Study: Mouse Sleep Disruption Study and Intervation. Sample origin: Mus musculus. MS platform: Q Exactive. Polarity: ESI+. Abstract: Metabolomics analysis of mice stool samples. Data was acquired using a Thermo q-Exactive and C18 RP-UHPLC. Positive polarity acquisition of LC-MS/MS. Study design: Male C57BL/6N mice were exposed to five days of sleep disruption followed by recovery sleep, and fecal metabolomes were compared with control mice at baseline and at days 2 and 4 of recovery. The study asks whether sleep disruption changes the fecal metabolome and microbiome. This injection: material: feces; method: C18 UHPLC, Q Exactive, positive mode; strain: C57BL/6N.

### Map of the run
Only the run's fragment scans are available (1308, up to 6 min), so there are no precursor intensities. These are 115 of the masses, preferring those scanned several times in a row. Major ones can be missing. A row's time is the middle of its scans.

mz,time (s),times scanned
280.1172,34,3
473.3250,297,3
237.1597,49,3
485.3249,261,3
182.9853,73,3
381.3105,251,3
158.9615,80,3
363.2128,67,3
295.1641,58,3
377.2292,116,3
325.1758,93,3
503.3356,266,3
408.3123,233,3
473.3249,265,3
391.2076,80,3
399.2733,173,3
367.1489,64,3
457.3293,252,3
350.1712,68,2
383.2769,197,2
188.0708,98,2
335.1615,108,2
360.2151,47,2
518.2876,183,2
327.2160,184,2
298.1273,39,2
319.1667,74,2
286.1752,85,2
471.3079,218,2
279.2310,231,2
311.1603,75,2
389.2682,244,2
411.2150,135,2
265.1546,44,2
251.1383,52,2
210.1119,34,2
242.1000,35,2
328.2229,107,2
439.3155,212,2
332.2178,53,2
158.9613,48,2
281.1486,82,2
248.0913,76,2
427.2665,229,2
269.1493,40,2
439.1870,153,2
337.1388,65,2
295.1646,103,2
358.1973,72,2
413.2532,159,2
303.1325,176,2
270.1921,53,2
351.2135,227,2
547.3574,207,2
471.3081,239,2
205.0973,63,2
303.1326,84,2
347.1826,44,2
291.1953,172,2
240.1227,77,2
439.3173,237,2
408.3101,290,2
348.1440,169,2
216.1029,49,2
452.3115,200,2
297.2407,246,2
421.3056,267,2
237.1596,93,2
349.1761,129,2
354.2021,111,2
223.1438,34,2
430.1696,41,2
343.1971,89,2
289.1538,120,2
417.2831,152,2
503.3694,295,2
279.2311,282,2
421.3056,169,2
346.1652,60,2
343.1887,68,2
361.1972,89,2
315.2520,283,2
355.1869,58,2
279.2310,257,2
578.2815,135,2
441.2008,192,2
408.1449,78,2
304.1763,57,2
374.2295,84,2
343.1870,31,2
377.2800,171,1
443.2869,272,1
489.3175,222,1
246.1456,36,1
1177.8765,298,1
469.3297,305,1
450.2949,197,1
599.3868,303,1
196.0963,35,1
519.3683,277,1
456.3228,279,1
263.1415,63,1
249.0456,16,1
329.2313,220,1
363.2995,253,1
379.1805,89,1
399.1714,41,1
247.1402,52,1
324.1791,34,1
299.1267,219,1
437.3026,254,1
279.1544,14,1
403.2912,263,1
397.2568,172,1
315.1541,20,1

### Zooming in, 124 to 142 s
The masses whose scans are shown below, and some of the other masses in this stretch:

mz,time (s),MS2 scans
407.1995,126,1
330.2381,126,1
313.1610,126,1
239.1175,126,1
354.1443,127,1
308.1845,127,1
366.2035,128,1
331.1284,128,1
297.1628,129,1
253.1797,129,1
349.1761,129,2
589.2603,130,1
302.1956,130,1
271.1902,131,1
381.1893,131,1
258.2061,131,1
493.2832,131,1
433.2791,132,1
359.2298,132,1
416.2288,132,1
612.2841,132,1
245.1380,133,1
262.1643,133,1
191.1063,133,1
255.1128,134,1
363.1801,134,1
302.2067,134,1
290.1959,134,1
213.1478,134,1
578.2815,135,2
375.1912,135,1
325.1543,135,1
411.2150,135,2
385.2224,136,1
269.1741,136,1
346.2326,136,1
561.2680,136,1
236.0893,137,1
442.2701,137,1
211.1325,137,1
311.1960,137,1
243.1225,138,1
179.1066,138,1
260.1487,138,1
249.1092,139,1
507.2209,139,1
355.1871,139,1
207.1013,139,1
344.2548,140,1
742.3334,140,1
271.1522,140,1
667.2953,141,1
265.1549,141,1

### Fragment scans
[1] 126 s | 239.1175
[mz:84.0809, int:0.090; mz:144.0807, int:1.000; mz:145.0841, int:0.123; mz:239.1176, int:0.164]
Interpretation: Tentative composition C15H15N2O+.
Assigned peaks:
84.0809 = C5H10N+
144.0807 = C10H10N+
239.1176 = C15H15N2O+ precursor
Possible structures for C15H14N2O [M+H]+ (probability):
O=c1ccccn1CCc1c[nH]c2ccccc12 (in silico) 0.11
1-[2-(1H-indol-3-yl)ethyl]pyrrole-2-carbaldehyde, O=Cc1cccn1CCc1c[nH]c2ccccc12 0.05
not listed 0.84

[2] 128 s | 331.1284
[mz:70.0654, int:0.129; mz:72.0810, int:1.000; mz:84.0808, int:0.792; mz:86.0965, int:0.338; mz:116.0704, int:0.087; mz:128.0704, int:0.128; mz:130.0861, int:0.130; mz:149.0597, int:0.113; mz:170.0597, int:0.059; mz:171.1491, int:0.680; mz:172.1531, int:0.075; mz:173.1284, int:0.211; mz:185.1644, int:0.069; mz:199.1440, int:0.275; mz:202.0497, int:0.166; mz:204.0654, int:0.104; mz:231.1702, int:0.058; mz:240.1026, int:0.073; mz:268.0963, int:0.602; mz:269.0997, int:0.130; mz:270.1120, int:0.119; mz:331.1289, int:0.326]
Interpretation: Tentative composition C17H19N2O5+. This ion alone may not settle the call.
Assigned peaks:
70.0654 = C4H8N+
72.0810 = C4H10N+
84.0808 = C5H10N+
86.0965 = C5H12N+
116.0704 = C5H10NO2+
128.0704 = C6H10NO2+
149.0597 = C9H9O2+
170.0597 = C11H8NO+
202.0497 = C11H8NO3+
204.0654 = C11H10NO3+
240.1026 = C15H14NO2+
268.0963 = C16H14NO3+
270.1120 = C16H16NO3+
331.1289 = C17H19N2O5+ precursor

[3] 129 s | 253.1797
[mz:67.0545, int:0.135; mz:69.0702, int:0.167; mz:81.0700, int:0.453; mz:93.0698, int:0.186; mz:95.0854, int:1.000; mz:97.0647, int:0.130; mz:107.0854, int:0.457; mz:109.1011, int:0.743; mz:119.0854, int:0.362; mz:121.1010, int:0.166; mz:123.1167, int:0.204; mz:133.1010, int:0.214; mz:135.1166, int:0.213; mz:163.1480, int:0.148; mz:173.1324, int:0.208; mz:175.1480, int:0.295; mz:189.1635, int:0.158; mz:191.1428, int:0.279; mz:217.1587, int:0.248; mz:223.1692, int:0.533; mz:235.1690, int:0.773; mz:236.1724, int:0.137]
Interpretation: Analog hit: 5-hydroxyculmorin | CC1(C)C(O)CCC2(C)C3C(O)CC2(C)C(O)C31 | [M+H-H2O]+ | delta +15.9949 | +O. Ion formula C15H25O3+. The scaffold is a hypothesis.
Assigned peaks:
67.0545 = C5H7+
69.0702 = C5H9+
81.0700 = C6H9+
93.0698 = C7H9+
95.0854 = C7H11+
97.0647 = C6H9O+
107.0854 = C8H11+
109.1011 = C8H13+
119.0854 = C9H11+
121.1010 = C9H13+
123.1167 = C9H15+
133.1010 = C10H13+
135.1166 = C10H15+
173.1324 = C13H17+
175.1480 = C13H19+
191.1428 = C13H19O+
217.1587 = C15H21O+
235.1690 = C15H23O2+

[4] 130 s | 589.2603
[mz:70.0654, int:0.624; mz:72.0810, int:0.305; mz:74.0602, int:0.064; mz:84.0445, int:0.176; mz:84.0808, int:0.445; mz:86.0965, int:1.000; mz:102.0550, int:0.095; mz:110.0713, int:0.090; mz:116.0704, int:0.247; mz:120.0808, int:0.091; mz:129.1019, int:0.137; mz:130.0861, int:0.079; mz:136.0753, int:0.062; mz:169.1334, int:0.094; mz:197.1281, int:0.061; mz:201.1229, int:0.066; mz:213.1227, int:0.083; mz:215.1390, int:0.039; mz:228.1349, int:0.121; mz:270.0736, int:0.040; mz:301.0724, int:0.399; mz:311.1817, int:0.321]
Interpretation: By mass alone: 120.0808 C8H10N+, 116.0704 C5H10NO2+, 102.0550 C4H8NO2+, 86.0965 C5H12N+, 84.0808 C5H10N+, 84.0445 C4H6NO+, 74.0602 C3H8NO+, 72.0810 C4H10N+, 70.0654 C4H8N+. Possible markers: 86.0965 (leucine or isoleucine immonium), 84.0808 (lysine or pipecolate immonium), 84.0445 (glutamate or glutamine fragment).

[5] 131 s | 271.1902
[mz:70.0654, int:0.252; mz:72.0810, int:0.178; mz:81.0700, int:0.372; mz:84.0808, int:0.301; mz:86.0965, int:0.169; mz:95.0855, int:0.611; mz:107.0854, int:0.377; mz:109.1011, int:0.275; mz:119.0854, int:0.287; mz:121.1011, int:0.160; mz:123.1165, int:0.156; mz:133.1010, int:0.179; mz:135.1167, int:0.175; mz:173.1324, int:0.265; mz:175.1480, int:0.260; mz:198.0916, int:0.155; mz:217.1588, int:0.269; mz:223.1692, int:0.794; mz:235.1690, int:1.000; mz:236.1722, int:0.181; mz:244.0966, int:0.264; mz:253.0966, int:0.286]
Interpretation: Precursor loses 2 H2O to 235.1690, 3 H2O to 217.1588. By mass alone: 135.1167 C10H15+, 123.1165 C9H15+, 121.1011 C9H13+, 109.1011 C8H13+, 107.0854 C8H11+, 95.0855 C7H11+, 86.0965 C5H12N+, 84.0808 C5H10N+, 81.0700 C6H9+, 72.0810 C4H10N+, 70.0654 C4H8N+. Possible markers: 86.0965 (leucine or isoleucine immonium), 84.0808 (lysine or pipecolate immonium), 70.0654 (proline immonium).

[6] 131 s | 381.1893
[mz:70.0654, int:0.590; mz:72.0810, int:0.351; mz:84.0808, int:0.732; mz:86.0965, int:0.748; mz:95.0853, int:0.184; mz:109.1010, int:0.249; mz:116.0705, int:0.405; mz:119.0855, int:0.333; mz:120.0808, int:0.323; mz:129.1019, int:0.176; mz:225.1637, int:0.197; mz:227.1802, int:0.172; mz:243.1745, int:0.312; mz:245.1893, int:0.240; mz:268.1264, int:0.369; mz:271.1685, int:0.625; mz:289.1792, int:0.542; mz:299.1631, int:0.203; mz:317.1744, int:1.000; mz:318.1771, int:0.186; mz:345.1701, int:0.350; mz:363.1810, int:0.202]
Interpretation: Precursor loses 2 H2O to 345.1701, CH2O2 + H2O to 317.1744. By mass alone: 120.0808 C8H10N+, 119.0855 C9H11+, 116.0705 C5H10NO2+, 109.1010 C8H13+, 95.0853 C7H11+, 86.0965 C5H12N+, 84.0808 C5H10N+, 72.0810 C4H10N+, 70.0654 C4H8N+. Possible markers: 120.0808 (phenylalanine immonium), 86.0965 (leucine or isoleucine immonium), 84.0808 (lysine or pipecolate immonium).

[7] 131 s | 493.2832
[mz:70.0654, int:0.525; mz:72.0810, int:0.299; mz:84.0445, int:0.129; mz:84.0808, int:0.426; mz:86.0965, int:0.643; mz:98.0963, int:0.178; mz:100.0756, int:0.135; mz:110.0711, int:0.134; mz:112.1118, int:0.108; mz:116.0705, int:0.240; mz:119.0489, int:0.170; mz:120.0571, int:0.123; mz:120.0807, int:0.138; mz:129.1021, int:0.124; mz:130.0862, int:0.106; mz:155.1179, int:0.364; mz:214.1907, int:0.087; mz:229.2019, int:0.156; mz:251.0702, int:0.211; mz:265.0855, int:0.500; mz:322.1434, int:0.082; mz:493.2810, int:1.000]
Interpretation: Tentative composition C28H37N4O4+.
Assigned peaks:
70.0654 = C4H8N+
72.0810 = C4H10N+
84.0445 = C4H6NO+
84.0808 = C5H10N+
86.0965 = C5H12N+
98.0963 = C6H12N+
100.0756 = C5H10NO+
110.0711 = C5H8N3+
112.1118 = C7H14N+
116.0705 = C5H10NO2+
119.0489 = C8H7O+
120.0571 = C8H8O+•
120.0807 = C8H10N+
129.1021 = C6H13N2O+
155.1179 = C8H15N2O+
214.1907 = C11H24N3O+
229.2019 = C11H25N4O+
251.0702 = C16H11O3+
265.0855 = C17H13O3+
322.1434 = C20H20NO3+
493.2810 = C28H37N4O4+ precursor
Possible structures for C28H36N4O4 [M+H]+ (probability):
O=C1C2c3cc(ccc3OC2c2ccc(O)cc2)C2CC(O)=NCCCN1CCCCNCCCN2 0.21
not listed 0.79

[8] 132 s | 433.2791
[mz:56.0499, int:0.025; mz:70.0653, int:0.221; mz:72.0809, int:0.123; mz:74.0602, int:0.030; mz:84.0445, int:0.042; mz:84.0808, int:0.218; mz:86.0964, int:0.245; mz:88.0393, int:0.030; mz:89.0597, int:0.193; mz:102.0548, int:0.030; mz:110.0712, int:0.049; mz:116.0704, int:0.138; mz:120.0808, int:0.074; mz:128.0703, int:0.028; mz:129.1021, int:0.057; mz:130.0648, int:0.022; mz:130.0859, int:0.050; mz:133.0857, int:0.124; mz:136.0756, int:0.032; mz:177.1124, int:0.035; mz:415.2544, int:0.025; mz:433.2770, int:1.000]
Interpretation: By mass alone: 130.0648 C9H8N+, 120.0808 C8H10N+, 116.0704 C5H10NO2+, 102.0548 C4H8NO2+, 89.0597 C4H9O2+, 88.0393 C3H6NO2+, 86.0964 C5H12N+, 84.0808 C5H10N+, 84.0445 C4H6NO+, 74.0602 C3H8NO+, 72.0809 C4H10N+, 70.0653 C4H8N+, 56.0499 C3H6N+. Possible markers: 120.0808 (phenylalanine immonium), 89.0597 (polyethylene glycol unit), 86.0964 (leucine or isoleucine immonium).

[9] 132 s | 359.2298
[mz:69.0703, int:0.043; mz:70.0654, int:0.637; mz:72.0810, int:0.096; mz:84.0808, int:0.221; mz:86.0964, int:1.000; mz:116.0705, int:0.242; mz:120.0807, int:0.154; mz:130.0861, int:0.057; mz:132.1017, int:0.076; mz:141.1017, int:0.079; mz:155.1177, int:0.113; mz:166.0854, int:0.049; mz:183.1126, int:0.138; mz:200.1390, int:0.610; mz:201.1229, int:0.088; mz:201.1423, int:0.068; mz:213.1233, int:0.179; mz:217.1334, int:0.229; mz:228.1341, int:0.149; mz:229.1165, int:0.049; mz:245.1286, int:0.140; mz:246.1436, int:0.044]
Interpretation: Tentatively Asn-Leu-Ile, CCC(C)C(NC(=O)C(CC(C)C)NC(=O)C(N)CC(N)=O)C(=O)O or a related isomer (C16H30N4O5, [M+H]+). Class: Polypeptides.
Assigned peaks:
69.0703 = C5H9+
70.0654 = C4H8N+
72.0810 = C4H10N+
84.0808 = C5H10N+
86.0964 = C5H12N+
116.0705 = C5H10NO2+
120.0807 = C8H10N+
132.1017 = C6H14NO2+
141.1017 = C7H13N2O+
155.1177 = C8H15N2O+
166.0854 = C9H12NO2+
183.1126 = C9H15N2O2+
200.1390 = C9H18N3O2+
201.1229 = C9H17N2O3+
213.1233 = C10H17N2O3+
217.1334 = C13H17N2O+
228.1341 = C10H18N3O3+
245.1286 = C14H17N2O2+
246.1436 = C10H20N3O4+

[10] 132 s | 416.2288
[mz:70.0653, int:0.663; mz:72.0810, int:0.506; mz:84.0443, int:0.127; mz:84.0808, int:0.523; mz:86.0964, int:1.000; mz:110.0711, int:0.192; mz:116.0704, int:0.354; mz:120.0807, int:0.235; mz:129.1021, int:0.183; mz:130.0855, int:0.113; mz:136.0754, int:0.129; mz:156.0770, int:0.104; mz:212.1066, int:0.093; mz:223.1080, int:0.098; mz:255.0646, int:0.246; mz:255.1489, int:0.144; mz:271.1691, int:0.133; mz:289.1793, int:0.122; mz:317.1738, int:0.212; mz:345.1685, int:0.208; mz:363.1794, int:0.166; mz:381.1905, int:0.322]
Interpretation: Tentative composition C20H34NO8+. This scan alone may not settle the call.
Assigned peaks:
212.1066 = C14H14NO+
271.1691 = C18H23O2+
289.1793 = C18H25O3+
317.1738 = C19H25O4+
345.1685 = C20H25O5+
363.1794 = C20H27O6+
381.1905 = C20H29O7+

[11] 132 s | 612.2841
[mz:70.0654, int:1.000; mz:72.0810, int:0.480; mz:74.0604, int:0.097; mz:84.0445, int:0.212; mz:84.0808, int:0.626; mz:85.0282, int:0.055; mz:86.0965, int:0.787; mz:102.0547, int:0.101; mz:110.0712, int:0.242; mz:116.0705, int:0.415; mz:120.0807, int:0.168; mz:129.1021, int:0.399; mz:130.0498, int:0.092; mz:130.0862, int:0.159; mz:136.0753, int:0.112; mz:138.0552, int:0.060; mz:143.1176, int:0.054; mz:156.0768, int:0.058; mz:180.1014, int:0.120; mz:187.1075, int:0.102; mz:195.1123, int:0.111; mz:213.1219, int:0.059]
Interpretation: Tentative composition C25H43N5NaO11+. This ion alone may not settle the call.
Assigned peaks:
70.0654 = C4H8N+
72.0810 = C4H10N+
74.0604 = C3H8NO+
84.0445 = C4H6NO+
84.0808 = C5H10N+
85.0282 = C4H5O2+
86.0965 = C5H12N+
102.0547 = C4H8NO2+
110.0712 = C5H8N3+
116.0705 = C5H10NO2+
120.0807 = C8H10N+
129.1021 = C6H13N2O+
130.0498 = C5H8NO3+
136.0753 = C8H10NO+
138.0552 = C7H8NO2+
143.1176 = C7H15N2O+
156.0768 = C6H10N3O2+
180.1014 = C10H14NO2+
187.1075 = C8H15N2O3+
195.1123 = C10H15N2O2+

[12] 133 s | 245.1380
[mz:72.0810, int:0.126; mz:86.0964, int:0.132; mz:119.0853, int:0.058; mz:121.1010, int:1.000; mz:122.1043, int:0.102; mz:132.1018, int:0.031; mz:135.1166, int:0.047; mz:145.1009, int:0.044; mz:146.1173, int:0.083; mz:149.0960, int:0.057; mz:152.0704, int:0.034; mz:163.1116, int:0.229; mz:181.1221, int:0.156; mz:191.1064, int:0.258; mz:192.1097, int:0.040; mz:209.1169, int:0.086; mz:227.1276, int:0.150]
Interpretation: Precursor loses H2O to 227.1276, 3 H2O to 191.1064, CH2O2 + H2O to 181.1221. By mass alone: 121.1010 C9H13+, 86.0964 C5H12N+, 72.0810 C4H10N+.

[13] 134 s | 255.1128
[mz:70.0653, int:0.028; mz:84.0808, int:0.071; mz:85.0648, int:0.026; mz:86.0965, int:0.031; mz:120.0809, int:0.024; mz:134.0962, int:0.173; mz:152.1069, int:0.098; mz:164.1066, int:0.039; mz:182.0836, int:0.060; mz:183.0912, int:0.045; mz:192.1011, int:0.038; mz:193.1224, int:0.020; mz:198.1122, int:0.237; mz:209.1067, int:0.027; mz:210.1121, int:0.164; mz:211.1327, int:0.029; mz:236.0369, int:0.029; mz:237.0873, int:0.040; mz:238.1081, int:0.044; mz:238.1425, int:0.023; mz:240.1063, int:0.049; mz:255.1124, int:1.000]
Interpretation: Precursor loses CH2O2 to 209.1067. By mass alone: 134.0962 C9H12N+, 120.0809 C8H10N+, 86.0965 C5H12N+, 84.0808 C5H10N+, 70.0653 C4H8N+. Possible markers: 84.0808 (lysine or pipecolate immonium).

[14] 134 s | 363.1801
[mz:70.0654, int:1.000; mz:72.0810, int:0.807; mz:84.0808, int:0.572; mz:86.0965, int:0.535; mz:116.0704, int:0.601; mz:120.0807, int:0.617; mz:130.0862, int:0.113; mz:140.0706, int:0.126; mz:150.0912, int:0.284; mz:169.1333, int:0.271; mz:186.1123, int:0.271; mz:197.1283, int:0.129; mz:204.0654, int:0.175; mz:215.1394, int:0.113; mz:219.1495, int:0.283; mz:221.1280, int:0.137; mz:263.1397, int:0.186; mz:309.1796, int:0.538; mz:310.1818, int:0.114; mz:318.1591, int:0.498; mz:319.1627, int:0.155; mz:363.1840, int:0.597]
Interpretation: Precursor loses CH3NO to 318.1591. By mass alone: 120.0807 C8H10N+, 116.0704 C5H10NO2+, 86.0965 C5H12N+, 84.0808 C5H10N+, 72.0810 C4H10N+, 70.0654 C4H8N+. Possible markers: 120.0807 (phenylalanine immonium), 86.0965 (leucine or isoleucine immonium), 84.0808 (lysine or pipecolate immonium).

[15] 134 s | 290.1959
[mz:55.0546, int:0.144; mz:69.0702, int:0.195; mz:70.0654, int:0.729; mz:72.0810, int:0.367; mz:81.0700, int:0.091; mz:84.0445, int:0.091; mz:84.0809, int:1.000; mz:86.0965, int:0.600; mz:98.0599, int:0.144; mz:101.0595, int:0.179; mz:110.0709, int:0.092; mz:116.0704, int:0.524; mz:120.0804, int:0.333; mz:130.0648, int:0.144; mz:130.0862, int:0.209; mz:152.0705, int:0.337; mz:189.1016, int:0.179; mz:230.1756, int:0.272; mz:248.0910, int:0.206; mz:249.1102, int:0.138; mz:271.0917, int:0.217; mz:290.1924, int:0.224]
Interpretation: Tentative composition C14H28NO5+.
Assigned peaks:
55.0546 = C4H7+
69.0702 = C5H9+
70.0654 = C4H8N+
72.0810 = C4H10N+
81.0700 = C6H9+
84.0445 = C4H6NO+
84.0809 = C5H10N+
86.0965 = C5H12N+
98.0599 = C5H8NO+
101.0595 = C5H9O2+
116.0704 = C5H10NO2+
120.0804 = C8H10N+
130.0648 = C9H8N+
152.0705 = C8H10NO2+
230.1756 = C12H24NO3+

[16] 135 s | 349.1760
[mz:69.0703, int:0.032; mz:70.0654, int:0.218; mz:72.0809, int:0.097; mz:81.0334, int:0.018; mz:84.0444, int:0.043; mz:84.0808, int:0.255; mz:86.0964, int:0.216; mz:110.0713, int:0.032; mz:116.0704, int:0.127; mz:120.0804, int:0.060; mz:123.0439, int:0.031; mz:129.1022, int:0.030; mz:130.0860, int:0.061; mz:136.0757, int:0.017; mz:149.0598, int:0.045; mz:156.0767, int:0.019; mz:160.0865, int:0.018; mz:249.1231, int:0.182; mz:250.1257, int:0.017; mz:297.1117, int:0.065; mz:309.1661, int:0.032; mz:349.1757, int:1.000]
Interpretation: Ion formula C18H25N2O5+; adduct and structure open.
Assigned peaks:
69.0703 = C5H9+
70.0654 = C4H8N+
72.0809 = C4H10N+
81.0334 = C5H5O+
84.0444 = C4H6NO+
84.0808 = C5H10N+
86.0964 = C5H12N+
116.0704 = C5H10NO2+
120.0804 = C8H10N+
123.0439 = C7H7O2+
129.1022 = C6H13N2O+
136.0757 = C8H10NO+
149.0598 = C9H9O2+
249.1231 = C13H17N2O3+
349.1757 = C18H25N2O5+ precursor

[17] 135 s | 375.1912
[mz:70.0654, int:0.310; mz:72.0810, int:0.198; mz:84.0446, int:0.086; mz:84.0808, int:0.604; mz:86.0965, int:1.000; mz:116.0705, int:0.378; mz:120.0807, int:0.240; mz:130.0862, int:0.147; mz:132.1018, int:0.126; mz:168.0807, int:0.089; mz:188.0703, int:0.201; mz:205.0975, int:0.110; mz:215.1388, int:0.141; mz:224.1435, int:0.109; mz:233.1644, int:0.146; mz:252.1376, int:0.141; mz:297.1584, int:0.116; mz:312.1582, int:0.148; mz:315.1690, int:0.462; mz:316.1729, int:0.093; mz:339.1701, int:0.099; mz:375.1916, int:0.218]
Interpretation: Ranked ion formulas (unconfirmed): C20H27N2O5+, score 0.76. Top candidate: [M+H]+ of C20H26N2O5. If C20H27N2O5+: fragments: 339.1701 C20H23N2O3+, 315.1690 C18H23N2O3+, 312.1582 C19H22NO3+, 297.1584 C18H21N2O2+, 252.1376 C17H18NO+, 233.1644 C14H21N2O+, 224.1435 C16H18N+, 215.1388 C10H19N2O3+, 205.0975 C11H13N2O2+, 188.0703 C11H10NO2+, 168.0807 C12H10N+, 132.1018 C6H14NO2+, 120.0807 C8H10N+, 116.0705 C5H10NO2+, 86.0965 C5H12N+, 84.0808 C5H10N+, 84.0446 C4H6NO+, 72.0810 C4H10N+, 70.0654 C4H8N+. Precursor loses C2H4O2 to 315.1690.

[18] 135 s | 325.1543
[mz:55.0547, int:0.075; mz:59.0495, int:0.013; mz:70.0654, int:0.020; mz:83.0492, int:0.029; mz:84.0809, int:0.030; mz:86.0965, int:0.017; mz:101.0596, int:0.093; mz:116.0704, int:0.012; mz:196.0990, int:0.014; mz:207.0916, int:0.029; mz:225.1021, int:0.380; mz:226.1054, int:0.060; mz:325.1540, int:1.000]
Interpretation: Ranked ion formulas (unconfirmed): C19H21N2O3+, score 0.69. Top candidate: [M+H]+ of C19H20N2O3. If C19H21N2O3+: peaks explained: 225.1021 C14H13N2O+, 207.0916 C14H11N2+, 101.0596 C5H9O2+, 86.0965 C5H12N+, 84.0809 C5H10N+, 83.0492 C5H7O+, 70.0654 C4H8N+, 55.0547 C4H7+.

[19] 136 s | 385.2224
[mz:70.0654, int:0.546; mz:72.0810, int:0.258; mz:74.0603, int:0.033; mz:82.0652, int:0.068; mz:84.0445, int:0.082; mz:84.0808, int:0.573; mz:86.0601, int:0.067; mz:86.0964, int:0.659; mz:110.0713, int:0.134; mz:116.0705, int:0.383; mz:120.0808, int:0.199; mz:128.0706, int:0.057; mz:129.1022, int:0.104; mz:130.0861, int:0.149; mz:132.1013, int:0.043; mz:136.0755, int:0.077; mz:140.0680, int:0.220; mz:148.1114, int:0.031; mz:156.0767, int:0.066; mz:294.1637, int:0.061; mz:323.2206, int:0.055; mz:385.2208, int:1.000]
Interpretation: Ranked ion formulas (unconfirmed): C21H29N4O3+, score 0.13. By mass alone: 120.0808 C8H10N+, 116.0705 C5H10NO2+, 86.0964 C5H12N+, 86.0601 C4H8NO+, 84.0808 C5H10N+, 84.0445 C4H6NO+, 82.0652 C5H8N+, 74.0603 C3H8NO+, 72.0810 C4H10N+, 70.0654 C4H8N+. Possible markers: 120.0808 (phenylalanine immonium), 86.0964 (leucine or isoleucine immonium), 84.0808 (lysine or pipecolate immonium).

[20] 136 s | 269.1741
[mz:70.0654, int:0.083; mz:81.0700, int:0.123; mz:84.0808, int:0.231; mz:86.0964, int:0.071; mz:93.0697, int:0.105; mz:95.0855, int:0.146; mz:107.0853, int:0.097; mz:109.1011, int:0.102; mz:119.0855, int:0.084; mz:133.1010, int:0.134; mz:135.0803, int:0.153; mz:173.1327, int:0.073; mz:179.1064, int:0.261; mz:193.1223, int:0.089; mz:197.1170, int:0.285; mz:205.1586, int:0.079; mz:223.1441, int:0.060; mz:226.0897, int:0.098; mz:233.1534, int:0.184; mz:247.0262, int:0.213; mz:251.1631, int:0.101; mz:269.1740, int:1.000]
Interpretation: Precursor loses H2O to 251.1631, 2 H2O to 233.1534, CH2O2 + H2O to 205.1586. By mass alone: 133.1010 C10H13+, 119.0855 C9H11+, 109.1011 C8H13+, 107.0853 C8H11+, 95.0855 C7H11+, 93.0697 C7H9+, 86.0964 C5H12N+, 84.0808 C5H10N+, 81.0700 C6H9+, 70.0654 C4H8N+. Possible markers: 86.0964 (leucine or isoleucine immonium), 84.0808 (lysine or pipecolate immonium), 70.0654 (proline immonium).

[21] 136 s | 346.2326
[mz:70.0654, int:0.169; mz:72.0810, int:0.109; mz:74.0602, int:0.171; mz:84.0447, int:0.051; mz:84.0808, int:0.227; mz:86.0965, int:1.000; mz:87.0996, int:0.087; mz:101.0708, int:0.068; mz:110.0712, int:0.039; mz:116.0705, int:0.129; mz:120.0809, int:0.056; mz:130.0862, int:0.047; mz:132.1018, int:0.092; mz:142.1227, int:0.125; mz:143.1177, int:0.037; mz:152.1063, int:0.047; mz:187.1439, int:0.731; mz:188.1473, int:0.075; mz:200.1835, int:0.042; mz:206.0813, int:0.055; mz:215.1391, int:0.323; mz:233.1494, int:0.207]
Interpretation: C16H32N3O5+; most likely C16H31N3O5 as [M+H]+. No structure assigned.
Assigned peaks:
70.0654 = C4H8N+
72.0810 = C4H10N+
74.0602 = C3H8NO+
84.0447 = C4H6NO+
84.0808 = C5H10N+
86.0965 = C5H12N+
101.0708 = C4H9N2O+
116.0705 = C5H10NO2+
120.0809 = C8H10N+
132.1018 = C6H14NO2+
142.1227 = C8H16NO+
152.1063 = C9H14NO+
187.1439 = C9H19N2O2+
215.1391 = C10H19N2O3+
233.1494 = C10H21N2O4+
Possible structures for C16H31N3O5 [M+H]+ (probability):
Thr-Ile-Ile, CCC(C)C(NC(=O)C(NC(=O)C(N)C(C)O)C(C)CC)C(=O)O 0.13
Thr-Ile-Leu, CCC(C)C(NC(=O)C(N)C(C)O)C(=O)NC(CC(C)C)C(=O)O 0.07
Thr-Leu-Ile, CCC(C)C(NC(=O)C(CC(C)C)NC(=O)C(N)C(C)O)C(=O)O 0.05
not listed 0.75

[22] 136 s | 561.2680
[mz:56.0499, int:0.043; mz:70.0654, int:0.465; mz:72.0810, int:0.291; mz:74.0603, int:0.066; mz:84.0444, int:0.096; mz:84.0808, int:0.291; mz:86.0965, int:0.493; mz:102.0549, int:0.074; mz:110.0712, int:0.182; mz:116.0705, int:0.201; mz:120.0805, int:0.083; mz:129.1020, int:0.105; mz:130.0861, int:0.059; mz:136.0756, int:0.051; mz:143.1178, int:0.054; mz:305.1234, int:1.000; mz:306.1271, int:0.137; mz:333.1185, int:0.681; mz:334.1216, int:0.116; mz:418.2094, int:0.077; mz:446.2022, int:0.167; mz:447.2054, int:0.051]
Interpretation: By mass alone: 120.0805 C8H10N+, 116.0705 C5H10NO2+, 102.0549 C4H8NO2+, 86.0965 C5H12N+, 84.0808 C5H10N+, 84.0444 C4H6NO+, 74.0603 C3H8NO+, 72.0810 C4H10N+, 70.0654 C4H8N+. Possible markers: 86.0965 (leucine or isoleucine immonium), 84.0808 (lysine or pipecolate immonium), 70.0654 (proline immonium).

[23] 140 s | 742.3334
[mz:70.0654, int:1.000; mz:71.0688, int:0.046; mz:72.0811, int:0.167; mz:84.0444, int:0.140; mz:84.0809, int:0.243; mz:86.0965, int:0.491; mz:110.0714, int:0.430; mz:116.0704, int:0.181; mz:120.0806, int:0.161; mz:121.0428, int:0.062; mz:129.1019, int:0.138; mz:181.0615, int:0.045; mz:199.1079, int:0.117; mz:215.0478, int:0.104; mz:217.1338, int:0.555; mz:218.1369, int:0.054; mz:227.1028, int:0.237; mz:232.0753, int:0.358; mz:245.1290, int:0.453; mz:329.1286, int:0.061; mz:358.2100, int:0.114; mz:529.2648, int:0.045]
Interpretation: Formula C33H51N5O12S ([M+H]+), rings plus double bonds: 11. No structure assigned.
Assigned peaks:
70.0654 = C4H8N+
72.0811 = C4H10N+
84.0444 = C4H6NO+
84.0809 = C5H10N+
86.0965 = C5H12N+
110.0714 = C5H8N3+
116.0704 = C5H10NO2+
120.0806 = C8H10N+
121.0428 = C3H9N2OS+
129.1019 = C6H13N2O+
181.0615 = C8H9N2O3+
199.1079 = C9H15N2O3+
217.1338 = C13H17N2O+
227.1028 = C10H15N2O4+
245.1290 = C14H17N2O2+

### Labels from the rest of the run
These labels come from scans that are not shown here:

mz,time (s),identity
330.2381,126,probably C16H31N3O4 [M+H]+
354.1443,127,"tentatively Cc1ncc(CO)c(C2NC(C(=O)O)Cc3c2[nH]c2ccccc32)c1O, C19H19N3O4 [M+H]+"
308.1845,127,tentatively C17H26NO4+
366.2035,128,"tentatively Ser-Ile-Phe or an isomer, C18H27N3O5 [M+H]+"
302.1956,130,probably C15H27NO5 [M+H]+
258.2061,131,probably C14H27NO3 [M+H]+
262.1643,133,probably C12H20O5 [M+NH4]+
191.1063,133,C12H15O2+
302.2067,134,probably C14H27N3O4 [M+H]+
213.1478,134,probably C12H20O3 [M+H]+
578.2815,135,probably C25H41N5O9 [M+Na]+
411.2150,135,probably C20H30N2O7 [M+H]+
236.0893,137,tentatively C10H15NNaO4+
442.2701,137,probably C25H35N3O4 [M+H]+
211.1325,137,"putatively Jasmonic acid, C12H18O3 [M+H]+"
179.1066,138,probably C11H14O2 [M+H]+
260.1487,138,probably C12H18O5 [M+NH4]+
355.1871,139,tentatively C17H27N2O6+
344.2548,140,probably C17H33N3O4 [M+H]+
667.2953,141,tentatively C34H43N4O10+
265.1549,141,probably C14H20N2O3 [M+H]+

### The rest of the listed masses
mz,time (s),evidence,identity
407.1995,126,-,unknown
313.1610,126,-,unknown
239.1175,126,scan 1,tentatively C15H15N2O+
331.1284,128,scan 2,tentatively C17H19N2O5+
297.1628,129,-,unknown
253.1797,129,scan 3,C15H25O3+
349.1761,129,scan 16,C18H25N2O5+
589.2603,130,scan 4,unknown
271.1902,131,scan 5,unknown
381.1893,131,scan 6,unknown
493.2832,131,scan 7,tentatively C28H37N4O4+
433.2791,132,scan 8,unknown
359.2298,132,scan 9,"tentatively Asn-Leu-Ile or an isomer, C16H30N4O5 [M+H]+"
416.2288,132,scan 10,tentatively C20H34NO8+
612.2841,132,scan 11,tentatively C25H43N5NaO11+
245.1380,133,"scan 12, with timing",probably [M+H]+ of the molecule that gives 262.1643 (C12H20O5)
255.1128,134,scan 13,unknown
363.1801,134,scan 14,unknown
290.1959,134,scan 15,tentatively C14H28NO5+
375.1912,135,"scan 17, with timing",probably [M+H-2H2O]+ of the molecule that gives 411.2150 (C20H30N2O7)
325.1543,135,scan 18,unknown
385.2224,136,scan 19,unknown
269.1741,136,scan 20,unknown
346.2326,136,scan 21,probably C16H31N3O5 [M+H]+
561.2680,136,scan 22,unknown
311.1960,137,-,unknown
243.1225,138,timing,probably [M+H]+ of the molecule that gives 260.1487 (C12H18O5)
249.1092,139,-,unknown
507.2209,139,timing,probably [2M+Na]+ of the molecule that gives 260.1487 (C12H18O5)
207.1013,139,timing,probably [M+H-2H2O]+ of the molecule that gives 260.1487 (C12H18O5)
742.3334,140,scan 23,probably C33H51N5O12S [M+H]+
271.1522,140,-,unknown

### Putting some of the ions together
- At 133 s, 2 masses probably come from one molecule, C12H20O5: 262.1643 [M+NH4]+ and 245.1380 [M+H]+.
- At 135 s, 2 masses probably come from one molecule, C20H30N2O7: 411.2150 [M+H]+ and 375.1912 [M+H-2H2O]+.
- At 138 s, 4 masses probably come from one molecule, C12H18O5: 260.1487 [M+NH4]+, 243.1225 [M+H]+, 207.1013 [M+H-2H2O]+ and 507.2209 [2M+Na]+.